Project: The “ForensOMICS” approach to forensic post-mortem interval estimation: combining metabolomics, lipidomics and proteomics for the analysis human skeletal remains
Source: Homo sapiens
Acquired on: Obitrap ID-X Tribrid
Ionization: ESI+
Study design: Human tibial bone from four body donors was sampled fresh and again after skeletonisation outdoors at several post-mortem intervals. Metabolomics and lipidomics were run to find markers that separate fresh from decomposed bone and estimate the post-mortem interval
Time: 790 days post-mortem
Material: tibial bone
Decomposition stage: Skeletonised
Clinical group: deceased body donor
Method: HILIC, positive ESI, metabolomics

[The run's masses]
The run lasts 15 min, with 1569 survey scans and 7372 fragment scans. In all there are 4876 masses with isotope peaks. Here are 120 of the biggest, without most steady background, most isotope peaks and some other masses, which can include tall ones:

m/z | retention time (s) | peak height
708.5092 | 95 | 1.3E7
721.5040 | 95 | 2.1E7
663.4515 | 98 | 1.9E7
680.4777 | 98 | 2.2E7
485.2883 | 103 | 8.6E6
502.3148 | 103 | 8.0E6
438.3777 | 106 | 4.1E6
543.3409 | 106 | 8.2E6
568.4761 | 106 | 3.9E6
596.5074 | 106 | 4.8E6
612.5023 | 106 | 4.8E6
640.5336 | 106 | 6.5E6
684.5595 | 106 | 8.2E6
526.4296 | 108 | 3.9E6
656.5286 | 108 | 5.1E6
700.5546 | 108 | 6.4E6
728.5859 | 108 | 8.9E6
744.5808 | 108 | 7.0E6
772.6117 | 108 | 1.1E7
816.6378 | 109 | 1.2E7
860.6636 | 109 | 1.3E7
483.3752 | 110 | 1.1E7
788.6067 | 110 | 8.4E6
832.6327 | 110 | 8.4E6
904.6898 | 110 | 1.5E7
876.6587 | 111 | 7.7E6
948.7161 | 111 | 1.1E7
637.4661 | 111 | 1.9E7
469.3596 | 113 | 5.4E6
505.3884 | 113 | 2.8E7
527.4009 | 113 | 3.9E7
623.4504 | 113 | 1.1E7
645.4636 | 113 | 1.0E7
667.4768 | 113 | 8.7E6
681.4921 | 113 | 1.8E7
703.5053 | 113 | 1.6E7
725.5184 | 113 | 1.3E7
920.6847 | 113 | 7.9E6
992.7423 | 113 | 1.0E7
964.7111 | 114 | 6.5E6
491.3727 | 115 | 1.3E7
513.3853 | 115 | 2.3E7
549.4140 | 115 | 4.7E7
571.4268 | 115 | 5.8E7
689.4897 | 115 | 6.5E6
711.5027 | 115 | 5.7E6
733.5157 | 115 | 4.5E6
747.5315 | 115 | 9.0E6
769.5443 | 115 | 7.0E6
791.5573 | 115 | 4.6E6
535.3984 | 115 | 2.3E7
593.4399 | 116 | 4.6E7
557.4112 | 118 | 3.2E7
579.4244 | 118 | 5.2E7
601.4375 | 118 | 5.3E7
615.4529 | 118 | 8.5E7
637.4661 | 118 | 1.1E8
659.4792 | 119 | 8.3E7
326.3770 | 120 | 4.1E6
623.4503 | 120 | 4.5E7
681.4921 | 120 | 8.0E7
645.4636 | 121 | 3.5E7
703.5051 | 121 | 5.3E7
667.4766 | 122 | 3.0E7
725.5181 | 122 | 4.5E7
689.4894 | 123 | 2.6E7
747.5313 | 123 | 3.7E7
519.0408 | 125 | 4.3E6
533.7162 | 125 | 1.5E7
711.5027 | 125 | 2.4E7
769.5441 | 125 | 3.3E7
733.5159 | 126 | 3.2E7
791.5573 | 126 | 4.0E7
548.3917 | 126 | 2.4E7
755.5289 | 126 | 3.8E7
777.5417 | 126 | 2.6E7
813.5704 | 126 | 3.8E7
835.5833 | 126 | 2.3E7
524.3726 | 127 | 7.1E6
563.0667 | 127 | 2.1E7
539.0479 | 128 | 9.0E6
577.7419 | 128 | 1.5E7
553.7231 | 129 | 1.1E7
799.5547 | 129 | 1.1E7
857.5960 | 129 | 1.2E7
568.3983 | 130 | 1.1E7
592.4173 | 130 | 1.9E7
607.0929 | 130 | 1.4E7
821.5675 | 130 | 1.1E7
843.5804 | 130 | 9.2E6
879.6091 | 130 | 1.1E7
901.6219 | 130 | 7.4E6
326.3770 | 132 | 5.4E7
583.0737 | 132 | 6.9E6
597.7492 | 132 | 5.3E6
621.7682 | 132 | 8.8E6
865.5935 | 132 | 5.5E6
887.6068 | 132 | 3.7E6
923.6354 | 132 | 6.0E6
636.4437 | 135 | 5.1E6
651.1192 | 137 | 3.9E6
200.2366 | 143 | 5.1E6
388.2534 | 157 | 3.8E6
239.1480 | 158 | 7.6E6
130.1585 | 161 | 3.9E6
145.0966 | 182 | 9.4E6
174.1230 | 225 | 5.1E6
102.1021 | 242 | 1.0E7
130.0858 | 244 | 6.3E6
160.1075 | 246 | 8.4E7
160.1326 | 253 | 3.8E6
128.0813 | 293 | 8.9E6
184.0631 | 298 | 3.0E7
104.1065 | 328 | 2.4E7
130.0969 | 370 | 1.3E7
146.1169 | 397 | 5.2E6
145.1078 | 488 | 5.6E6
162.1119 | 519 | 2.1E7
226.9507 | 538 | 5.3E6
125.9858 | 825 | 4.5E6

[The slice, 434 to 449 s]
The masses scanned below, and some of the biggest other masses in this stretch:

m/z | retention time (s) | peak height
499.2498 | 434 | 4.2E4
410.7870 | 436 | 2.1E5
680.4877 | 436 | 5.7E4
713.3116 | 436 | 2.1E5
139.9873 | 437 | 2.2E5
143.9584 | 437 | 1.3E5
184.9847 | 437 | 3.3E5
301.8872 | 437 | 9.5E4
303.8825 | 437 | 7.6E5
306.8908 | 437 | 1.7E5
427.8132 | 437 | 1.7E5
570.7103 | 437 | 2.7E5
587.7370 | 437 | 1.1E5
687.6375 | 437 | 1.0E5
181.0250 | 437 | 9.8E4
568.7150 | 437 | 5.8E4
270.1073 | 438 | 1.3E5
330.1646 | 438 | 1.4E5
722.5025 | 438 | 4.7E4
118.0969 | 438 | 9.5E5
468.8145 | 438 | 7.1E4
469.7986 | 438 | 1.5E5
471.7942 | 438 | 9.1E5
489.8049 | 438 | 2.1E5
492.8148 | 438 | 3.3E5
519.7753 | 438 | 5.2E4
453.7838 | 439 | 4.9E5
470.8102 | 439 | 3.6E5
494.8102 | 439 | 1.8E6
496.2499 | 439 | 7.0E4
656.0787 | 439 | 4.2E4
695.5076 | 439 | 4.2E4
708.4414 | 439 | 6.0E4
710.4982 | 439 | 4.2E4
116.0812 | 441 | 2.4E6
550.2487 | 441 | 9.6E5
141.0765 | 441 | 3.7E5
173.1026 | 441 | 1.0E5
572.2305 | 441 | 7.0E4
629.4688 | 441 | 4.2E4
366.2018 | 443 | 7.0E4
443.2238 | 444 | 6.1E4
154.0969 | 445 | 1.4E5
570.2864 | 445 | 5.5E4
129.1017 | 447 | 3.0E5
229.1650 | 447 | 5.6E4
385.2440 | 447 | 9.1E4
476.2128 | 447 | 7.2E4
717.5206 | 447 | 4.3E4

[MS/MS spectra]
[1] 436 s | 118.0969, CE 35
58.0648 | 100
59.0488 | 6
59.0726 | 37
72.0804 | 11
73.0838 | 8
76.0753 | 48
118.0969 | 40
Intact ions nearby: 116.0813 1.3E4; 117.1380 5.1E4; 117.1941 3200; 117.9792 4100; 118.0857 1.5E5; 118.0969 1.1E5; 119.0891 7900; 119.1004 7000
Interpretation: Ion C4H12N3O+, likely [M+H]+ of C4H11N3O; structure open.
Structure candidates for C4H11N3O [M+H]+, most likely first: 44% 2-(3-hydroxypropyl)guanidine, N=C(N)NCCCO; 56% none of these
Peak assignments: 58.0648 = C3H8N+; 59.0488 = C3H7O+; 76.0753 = C3H10NO+; 118.0969 = precursor

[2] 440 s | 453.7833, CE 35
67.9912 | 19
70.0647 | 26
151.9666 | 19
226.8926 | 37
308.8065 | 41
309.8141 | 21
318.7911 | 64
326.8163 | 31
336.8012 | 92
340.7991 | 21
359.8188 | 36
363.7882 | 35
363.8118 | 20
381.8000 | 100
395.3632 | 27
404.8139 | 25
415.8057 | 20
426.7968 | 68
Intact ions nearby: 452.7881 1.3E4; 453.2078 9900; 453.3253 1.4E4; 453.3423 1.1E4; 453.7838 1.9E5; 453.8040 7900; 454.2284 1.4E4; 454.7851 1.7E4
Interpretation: Reads as inorganic or metal-containing ion.

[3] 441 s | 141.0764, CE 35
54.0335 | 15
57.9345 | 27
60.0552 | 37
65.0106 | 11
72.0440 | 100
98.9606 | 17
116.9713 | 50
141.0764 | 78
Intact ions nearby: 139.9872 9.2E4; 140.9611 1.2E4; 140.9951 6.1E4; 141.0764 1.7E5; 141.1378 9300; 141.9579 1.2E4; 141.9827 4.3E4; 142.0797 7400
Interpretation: Tentative composition C5H9N4O+.
Peak assignments: 54.0335 = C3H4N+; 72.0440 = C3H6NO+; 141.0764 = precursor

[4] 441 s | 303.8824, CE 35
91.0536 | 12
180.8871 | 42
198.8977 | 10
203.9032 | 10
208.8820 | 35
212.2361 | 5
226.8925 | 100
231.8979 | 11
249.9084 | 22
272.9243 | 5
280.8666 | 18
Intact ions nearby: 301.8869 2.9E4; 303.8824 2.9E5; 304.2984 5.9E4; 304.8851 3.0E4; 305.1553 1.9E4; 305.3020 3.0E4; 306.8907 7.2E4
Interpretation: Reads as inorganic or metal-containing ion.

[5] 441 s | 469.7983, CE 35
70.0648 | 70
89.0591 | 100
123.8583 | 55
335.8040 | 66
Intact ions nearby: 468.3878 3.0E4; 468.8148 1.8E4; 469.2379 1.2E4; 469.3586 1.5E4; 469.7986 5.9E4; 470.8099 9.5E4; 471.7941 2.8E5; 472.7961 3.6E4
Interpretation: Reads as inorganic or metal-containing ion. This scan alone may not settle the call.

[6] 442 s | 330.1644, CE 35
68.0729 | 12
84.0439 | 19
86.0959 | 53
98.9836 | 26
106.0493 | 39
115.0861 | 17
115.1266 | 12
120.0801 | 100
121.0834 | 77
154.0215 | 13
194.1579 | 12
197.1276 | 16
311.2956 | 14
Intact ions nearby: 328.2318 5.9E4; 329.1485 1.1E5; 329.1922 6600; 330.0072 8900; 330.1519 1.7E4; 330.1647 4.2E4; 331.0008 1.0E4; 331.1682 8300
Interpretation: Ion formula C14H24N3O6+; adduct and structure open. This scan alone may not settle the call.
Peak assignments: 84.0439 = C4H6NO+; 86.0959 = C5H12N+; 106.0493 = C3H8NO3+; 115.0861 = C5H11N2O+; 120.0801 = C8H10N+; 197.1276 = C10H17N2O2+

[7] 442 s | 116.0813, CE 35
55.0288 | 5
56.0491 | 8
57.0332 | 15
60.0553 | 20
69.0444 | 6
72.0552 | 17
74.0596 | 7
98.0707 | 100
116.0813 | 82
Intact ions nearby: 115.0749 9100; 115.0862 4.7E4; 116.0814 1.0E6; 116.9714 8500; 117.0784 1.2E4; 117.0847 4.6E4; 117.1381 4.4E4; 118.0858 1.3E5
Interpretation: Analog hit: 3-Guanidinopropionic acid | N=C(N)NCCC(=O)O | [M+H]+ | delta -15.9949 | -O. So [M+H]+ of C4H9N3O. The formula is firmer than the structure.
Peak assignments: 56.0491 = C3H6N+; 57.0332 = C3H5O+; 74.0596 = C3H8NO+; 98.0707 = C4H8N3+; 116.0813 = precursor

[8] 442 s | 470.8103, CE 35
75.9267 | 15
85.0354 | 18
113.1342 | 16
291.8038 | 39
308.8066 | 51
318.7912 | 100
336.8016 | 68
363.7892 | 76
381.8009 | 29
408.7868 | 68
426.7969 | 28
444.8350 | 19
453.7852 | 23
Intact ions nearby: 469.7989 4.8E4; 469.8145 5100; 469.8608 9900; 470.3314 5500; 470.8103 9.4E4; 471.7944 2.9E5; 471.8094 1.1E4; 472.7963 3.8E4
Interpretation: Reads as inorganic or metal-containing ion.

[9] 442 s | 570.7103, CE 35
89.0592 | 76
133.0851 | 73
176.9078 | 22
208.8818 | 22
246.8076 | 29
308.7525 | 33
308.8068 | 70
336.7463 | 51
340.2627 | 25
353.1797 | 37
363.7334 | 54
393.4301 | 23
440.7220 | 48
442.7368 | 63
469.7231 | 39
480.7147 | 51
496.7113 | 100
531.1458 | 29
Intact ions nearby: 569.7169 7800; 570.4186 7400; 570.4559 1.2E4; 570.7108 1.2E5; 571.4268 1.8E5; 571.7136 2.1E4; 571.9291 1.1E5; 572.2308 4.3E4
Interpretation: Reads as inorganic or metal-containing ion.

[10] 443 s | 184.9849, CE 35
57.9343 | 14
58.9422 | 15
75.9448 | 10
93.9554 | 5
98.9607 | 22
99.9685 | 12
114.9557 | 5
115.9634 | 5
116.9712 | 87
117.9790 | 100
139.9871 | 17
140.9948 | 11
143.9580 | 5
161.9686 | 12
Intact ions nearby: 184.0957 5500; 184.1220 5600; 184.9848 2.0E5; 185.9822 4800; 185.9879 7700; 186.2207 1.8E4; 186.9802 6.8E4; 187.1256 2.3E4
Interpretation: Reads as inorganic or metal-containing ion.

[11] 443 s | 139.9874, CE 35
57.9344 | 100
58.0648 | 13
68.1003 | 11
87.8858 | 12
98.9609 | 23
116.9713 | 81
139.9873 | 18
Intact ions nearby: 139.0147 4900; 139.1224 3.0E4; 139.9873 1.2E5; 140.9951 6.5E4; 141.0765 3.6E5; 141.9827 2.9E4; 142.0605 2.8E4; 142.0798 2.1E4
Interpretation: Reads as inorganic or metal-containing ion.

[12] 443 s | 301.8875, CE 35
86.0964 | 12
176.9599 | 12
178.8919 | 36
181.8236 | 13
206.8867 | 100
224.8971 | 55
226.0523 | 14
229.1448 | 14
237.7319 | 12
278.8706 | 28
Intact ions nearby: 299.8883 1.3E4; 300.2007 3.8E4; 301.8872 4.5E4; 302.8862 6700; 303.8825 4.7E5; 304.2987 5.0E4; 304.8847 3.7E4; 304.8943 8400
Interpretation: Reads as inorganic or metal-containing ion.

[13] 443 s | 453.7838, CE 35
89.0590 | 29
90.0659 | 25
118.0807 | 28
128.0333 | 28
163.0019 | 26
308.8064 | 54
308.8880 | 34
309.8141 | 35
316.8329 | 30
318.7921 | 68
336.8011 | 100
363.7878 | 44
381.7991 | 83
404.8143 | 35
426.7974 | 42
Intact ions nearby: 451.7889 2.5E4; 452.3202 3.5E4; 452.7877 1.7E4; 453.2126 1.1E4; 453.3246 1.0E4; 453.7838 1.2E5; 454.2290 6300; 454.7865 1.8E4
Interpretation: Reads as inorganic or metal-containing ion.

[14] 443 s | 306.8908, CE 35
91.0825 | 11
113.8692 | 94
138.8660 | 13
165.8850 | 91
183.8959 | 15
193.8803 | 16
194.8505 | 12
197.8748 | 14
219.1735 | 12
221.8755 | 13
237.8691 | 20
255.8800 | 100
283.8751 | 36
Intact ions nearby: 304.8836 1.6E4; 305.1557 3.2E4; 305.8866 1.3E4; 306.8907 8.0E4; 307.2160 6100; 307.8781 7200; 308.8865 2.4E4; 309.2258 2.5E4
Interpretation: Reads as inorganic or metal-containing ion.

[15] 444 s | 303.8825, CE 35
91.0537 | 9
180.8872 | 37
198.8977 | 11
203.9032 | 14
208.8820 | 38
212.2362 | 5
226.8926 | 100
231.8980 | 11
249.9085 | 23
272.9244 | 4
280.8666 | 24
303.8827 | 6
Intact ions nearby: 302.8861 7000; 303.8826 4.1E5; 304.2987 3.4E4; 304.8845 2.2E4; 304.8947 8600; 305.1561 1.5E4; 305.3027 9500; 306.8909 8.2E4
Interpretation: Reads as inorganic or metal-containing ion.

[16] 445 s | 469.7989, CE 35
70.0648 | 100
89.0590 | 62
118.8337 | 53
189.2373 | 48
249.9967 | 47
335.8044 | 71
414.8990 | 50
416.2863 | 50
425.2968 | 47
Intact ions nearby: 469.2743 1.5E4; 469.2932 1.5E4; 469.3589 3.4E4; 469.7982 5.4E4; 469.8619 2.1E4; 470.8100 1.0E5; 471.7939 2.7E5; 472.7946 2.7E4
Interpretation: Reads as inorganic or metal-containing ion. This scan alone may not settle the call. The spectrum may be mixed.

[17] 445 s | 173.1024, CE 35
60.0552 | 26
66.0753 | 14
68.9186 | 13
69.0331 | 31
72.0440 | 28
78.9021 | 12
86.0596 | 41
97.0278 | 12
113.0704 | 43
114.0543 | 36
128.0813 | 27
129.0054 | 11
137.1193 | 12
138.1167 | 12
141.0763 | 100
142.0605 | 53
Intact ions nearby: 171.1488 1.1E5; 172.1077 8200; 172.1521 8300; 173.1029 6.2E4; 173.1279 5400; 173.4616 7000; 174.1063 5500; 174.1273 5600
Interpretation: Ion C6H13N4O2+, likely [M+H]+ of C6H12N4O2; structure open.
Peak assignments: 69.0331 = C4H5O+; 72.0440 = C3H6NO+; 86.0596 = C4H8NO+; 113.0704 = C5H9N2O+; 114.0543 = C5H8NO2+; 128.0813 = C5H10N3O+; 141.0763 = C5H9N4O+; 142.0605 = C5H8N3O2+

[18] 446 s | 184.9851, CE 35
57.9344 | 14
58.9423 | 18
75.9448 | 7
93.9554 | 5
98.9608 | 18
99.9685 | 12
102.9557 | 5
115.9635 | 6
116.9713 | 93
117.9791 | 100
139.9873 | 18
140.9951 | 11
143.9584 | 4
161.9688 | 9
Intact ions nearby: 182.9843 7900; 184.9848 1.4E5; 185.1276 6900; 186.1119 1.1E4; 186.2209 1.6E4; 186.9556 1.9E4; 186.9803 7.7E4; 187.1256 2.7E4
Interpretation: Reads as inorganic or metal-containing ion.

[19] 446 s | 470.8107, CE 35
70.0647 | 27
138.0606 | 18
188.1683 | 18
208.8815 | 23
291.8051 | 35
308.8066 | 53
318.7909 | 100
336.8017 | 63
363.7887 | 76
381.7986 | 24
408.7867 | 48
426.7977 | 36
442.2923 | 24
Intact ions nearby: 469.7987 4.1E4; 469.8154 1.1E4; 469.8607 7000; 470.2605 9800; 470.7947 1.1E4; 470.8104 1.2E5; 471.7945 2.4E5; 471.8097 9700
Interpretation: Reads as inorganic or metal-containing ion.

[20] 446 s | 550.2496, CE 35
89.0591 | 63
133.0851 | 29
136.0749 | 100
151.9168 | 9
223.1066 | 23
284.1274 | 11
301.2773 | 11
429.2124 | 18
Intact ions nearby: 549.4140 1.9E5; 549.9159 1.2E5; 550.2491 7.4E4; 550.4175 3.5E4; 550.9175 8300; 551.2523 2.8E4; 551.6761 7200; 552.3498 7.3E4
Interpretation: Tentative composition C25H36N5O9+. The spectrum may be mixed.
Peak assignments: 89.0591 = C4H9O2+; 133.0851 = C6H13O3+; 136.0749 = C8H10NO+; 223.1066 = C11H15N2O3+; 284.1274 = C17H18NO3+

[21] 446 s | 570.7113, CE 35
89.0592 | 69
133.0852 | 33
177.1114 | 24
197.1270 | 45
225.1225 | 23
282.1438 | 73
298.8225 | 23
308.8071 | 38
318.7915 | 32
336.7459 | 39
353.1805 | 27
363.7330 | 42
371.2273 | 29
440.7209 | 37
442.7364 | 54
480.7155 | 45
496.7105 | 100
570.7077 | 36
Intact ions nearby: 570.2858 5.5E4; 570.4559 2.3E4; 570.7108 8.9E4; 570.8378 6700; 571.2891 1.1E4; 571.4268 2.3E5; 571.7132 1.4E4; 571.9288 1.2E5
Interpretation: Reads as inorganic or metal-containing ion. The spectrum may be mixed.

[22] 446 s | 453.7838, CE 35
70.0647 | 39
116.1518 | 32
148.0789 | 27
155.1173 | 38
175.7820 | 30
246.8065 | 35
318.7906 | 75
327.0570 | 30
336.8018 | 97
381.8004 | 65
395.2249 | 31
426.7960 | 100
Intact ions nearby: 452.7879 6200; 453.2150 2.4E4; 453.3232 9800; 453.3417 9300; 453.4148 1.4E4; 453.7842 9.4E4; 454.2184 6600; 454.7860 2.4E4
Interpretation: Reads as inorganic or metal-containing ion. This scan alone may not settle the call.

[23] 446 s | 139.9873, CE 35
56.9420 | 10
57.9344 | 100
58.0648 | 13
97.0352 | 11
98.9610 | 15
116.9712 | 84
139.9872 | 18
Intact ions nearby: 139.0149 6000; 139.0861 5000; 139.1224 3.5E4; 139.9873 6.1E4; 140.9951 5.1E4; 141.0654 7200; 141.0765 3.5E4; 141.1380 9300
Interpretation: Reads as inorganic or metal-containing ion.

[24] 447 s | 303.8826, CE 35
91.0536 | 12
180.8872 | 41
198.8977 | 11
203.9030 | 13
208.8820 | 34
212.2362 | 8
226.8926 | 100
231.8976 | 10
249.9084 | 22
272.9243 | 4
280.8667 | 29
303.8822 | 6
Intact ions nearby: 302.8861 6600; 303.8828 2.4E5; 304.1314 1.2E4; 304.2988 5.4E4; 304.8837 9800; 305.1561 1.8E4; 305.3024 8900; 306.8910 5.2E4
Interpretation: Reads as inorganic or metal-containing ion.

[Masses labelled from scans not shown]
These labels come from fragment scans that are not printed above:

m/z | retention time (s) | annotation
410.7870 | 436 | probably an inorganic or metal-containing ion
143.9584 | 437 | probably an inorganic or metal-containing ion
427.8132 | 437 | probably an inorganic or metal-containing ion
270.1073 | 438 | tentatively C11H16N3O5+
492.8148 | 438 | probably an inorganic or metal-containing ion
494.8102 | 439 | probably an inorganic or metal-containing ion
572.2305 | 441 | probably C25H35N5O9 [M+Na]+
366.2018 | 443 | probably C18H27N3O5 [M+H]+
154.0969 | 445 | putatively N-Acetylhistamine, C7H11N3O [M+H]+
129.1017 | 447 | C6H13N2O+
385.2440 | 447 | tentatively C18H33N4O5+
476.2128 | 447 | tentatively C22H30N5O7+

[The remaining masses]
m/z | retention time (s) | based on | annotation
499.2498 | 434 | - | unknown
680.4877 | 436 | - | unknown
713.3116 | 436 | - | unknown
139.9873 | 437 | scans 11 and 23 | probably an inorganic or metal-containing ion
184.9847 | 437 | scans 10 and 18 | probably an inorganic or metal-containing ion
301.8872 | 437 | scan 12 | probably an inorganic or metal-containing ion
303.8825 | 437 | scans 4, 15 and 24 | probably an inorganic or metal-containing ion
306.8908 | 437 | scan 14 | probably an inorganic or metal-containing ion
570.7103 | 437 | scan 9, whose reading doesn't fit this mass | unknown
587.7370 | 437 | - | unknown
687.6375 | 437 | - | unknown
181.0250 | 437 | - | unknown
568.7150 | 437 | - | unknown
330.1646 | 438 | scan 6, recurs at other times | probably C14H24N3O6+ (perhaps background, or a peak's tail)
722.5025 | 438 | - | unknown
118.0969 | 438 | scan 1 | probably C4H11N3O [M+H]+
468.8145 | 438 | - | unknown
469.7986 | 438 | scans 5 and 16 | probably an inorganic or metal-containing ion
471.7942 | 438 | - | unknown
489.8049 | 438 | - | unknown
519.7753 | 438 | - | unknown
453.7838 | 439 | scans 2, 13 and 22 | probably an inorganic or metal-containing ion
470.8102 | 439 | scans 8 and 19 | probably an inorganic or metal-containing ion
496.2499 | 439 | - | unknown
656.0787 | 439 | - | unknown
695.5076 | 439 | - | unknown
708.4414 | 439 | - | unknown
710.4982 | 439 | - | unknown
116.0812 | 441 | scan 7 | probably C4H9N3O [M+H]+
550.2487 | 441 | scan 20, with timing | probably [M+H]+ of the molecule that gives 572.2305 (C25H35N5O9)
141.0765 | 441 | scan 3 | tentatively C5H9N4O+
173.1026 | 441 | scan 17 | probably C6H12N4O2 [M+H]+
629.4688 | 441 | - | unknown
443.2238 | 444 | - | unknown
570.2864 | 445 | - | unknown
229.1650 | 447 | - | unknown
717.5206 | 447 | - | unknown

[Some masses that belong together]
- At 441 s, 2 masses probably come from one molecule, C25H35N5O9: 572.2305 [M+Na]+ and 550.2487 [M+H]+.